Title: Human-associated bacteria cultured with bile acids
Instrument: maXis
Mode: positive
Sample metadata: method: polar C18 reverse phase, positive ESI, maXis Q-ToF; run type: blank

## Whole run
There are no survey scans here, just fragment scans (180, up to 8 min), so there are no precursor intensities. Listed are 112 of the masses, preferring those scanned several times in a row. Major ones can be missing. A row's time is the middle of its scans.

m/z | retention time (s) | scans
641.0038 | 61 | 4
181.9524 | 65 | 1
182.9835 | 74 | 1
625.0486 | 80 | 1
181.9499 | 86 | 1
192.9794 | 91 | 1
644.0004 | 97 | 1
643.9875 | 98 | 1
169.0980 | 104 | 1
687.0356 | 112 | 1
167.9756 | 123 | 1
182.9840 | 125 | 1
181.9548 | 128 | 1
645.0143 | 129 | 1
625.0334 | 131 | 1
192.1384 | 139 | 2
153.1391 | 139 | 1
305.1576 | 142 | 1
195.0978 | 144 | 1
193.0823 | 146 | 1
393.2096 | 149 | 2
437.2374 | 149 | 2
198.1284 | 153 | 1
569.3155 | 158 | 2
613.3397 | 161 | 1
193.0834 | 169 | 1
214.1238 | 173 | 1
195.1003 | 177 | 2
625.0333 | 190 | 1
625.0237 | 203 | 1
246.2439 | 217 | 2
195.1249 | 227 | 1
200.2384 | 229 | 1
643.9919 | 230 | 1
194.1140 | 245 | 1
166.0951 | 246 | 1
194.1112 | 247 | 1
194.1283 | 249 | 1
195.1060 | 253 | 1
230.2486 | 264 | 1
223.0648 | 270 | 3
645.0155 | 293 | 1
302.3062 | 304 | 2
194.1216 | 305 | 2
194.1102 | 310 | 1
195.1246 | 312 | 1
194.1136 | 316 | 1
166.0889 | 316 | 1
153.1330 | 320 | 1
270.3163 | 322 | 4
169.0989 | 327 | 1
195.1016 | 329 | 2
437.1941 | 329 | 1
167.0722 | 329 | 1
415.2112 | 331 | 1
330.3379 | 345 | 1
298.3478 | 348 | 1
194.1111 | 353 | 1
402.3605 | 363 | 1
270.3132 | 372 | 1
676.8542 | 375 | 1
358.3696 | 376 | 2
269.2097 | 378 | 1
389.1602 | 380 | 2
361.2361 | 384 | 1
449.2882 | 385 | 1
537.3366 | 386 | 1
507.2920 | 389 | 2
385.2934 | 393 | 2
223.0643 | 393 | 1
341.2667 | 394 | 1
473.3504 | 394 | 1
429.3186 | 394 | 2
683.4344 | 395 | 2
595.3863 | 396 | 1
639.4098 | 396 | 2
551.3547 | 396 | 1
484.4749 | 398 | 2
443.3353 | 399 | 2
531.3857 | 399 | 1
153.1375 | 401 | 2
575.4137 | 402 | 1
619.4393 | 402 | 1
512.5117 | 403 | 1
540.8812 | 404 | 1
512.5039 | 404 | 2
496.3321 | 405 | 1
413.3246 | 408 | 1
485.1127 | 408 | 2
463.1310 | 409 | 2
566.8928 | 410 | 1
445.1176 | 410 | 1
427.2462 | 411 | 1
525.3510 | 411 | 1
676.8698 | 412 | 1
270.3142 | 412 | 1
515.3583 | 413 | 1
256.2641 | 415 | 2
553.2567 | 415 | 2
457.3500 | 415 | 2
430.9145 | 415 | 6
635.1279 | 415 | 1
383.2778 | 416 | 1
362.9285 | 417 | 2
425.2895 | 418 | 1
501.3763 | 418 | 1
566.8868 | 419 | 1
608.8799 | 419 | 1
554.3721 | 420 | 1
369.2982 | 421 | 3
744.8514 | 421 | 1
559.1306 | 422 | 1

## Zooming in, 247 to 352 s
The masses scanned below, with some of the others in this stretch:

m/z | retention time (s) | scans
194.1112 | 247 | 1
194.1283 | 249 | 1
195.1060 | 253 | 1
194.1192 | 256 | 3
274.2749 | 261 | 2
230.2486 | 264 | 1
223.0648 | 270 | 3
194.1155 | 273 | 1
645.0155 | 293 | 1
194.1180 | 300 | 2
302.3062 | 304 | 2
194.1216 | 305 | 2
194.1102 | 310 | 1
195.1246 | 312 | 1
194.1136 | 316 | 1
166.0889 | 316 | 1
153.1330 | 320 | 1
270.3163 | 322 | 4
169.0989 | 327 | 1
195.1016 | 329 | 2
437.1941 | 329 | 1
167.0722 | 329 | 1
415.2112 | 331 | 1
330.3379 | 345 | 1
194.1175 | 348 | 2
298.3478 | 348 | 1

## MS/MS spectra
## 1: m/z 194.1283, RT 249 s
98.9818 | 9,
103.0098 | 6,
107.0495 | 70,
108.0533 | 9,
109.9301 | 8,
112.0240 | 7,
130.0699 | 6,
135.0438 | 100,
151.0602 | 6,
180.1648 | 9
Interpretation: Tentative composition C10H16N3O+. This spectrum alone may not be enough to confirm it.

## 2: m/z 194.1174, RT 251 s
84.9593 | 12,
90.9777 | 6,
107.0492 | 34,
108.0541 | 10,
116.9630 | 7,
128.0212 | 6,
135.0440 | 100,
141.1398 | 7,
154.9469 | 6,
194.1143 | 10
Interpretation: Ion formula C11H16NO2+; adduct and structure open. This scan alone may not settle the call.
Possible structures for C11H16NO2 [M]+ (probability):
- (4-carboxyphenyl)methyl-trimethylazanium, C[N+](C)(C)Cc1ccc(C(=O)O)cc1 0.24
- something else 0.76
Peak formulas, by exact mass:
- 135.0440: C8H7O2+ (C3H9N lost)
- 107.0492: C7H7O+ (C4H9NO lost)

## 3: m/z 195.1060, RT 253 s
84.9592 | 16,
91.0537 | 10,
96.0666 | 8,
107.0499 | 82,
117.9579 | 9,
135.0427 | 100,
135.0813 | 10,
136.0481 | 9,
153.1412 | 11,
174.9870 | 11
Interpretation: Formula: undetermined. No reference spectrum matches.

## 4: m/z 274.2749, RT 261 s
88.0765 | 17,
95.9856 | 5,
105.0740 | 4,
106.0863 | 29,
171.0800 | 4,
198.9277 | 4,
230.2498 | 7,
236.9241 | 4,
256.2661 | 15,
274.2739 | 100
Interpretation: Ion formula C16H36NO2+; adduct and structure open.

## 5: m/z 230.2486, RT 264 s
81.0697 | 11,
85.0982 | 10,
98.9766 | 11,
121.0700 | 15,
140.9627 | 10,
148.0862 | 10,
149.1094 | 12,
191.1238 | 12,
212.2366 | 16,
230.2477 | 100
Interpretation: Tentative composition C14H32NO+. This scan alone may not settle the call.

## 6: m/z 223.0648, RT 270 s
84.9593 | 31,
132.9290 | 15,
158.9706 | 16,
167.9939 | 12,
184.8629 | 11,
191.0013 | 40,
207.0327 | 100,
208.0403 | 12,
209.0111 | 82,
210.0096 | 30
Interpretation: Tentative composition C9H19S3+. This scan alone may not settle the call. Much of the strong signal is not assigned to this ion.

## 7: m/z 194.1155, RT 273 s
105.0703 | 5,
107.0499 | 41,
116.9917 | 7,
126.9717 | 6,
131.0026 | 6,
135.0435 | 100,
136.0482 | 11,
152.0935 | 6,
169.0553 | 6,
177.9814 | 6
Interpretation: Formula: undetermined. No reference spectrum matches.

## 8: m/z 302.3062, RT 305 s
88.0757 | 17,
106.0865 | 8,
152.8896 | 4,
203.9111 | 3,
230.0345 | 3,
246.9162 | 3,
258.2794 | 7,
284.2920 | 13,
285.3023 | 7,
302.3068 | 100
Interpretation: C18H40NO2+; most likely C18H39NO2 as [M+H]+. No structure assigned.

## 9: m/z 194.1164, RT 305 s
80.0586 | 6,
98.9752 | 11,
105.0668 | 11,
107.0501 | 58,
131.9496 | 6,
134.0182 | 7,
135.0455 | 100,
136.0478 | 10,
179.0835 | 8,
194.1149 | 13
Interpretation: Ion formula C11H16NO2+; adduct and structure open. This scan alone may not settle the call.

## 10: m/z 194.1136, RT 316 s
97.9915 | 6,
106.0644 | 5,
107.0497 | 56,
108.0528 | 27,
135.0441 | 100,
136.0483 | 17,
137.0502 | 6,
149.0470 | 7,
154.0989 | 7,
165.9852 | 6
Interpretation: Formula: undetermined. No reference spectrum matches.

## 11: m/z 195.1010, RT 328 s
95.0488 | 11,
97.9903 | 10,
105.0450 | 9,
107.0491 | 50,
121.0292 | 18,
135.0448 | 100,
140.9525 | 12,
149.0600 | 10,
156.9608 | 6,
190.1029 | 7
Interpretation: C11H15O3+; most likely C11H14O3 as [M+H]+. No structure assigned.
Peak formulas, by exact mass:
- 149.0600: C9H9O2+ (C2H6O lost)
- 135.0448: C8H7O2+ (C3H8O lost)
- 121.0292: C7H5O2+ (C4H10O lost)
- 107.0491: C7H7O+ (C4H8O2 lost)
- 95.0488: C6H7O+

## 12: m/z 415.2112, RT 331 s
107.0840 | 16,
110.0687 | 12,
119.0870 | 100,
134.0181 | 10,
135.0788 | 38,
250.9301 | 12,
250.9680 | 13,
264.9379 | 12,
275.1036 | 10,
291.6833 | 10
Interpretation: Tentative composition C24H31O6+. Much of the strong signal is not assigned to this ion.

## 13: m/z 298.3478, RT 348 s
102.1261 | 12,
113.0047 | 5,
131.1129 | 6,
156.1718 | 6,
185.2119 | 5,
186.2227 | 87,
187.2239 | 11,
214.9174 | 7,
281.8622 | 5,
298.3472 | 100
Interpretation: Ion formula C20H44N+; adduct and structure open. This scan alone may not settle the call.
Peak formulas, by exact mass:
- 298.3472: precursor
- 186.2227: C12H28N+

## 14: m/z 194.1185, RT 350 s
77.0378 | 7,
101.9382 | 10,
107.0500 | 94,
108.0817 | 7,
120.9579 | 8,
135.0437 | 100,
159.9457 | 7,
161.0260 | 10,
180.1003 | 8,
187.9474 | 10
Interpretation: Ion formula C11H16NO2+; adduct and structure open. This scan alone may not settle the call.
Peak formulas, by exact mass:
- 135.0437: C8H7O2+ (C3H9N lost)
- 108.0817: C7H10N+ (C4H6O2 lost)
- 107.0500: C7H7O+ (C4H9NO lost)
- 77.0378: C6H5+

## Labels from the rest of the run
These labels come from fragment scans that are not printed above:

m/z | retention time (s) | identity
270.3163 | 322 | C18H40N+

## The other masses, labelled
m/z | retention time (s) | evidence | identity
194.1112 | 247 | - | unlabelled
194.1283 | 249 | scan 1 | tentatively C10H16N3O+
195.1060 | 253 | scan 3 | unlabelled
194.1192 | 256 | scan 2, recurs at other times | probably C11H16NO2+ (perhaps background, or a peak's tail)
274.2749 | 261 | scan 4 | probably C16H36NO2+
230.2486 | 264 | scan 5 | tentatively C14H32NO+
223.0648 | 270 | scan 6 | tentatively C9H19S3+ (the spectrum may be mixed)
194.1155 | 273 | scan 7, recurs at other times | unlabelled (perhaps background, or a peak's tail)
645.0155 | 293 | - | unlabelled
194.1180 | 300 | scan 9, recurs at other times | probably C11H16NO2+ (perhaps background, or a peak's tail)
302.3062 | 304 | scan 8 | probably C18H39NO2 [M+H]+
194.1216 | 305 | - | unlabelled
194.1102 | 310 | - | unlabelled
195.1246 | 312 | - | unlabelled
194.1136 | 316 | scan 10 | unlabelled
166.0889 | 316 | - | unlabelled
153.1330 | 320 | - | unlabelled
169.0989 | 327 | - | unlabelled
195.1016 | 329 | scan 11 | probably C11H14O3 [M+H]+
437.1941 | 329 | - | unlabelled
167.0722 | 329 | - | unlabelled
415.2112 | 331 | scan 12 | tentatively C24H31O6+ (the spectrum may be mixed)
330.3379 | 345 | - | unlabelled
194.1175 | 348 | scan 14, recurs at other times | probably C11H16NO2+ (perhaps background, or a peak's tail)
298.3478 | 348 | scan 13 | probably C20H44N+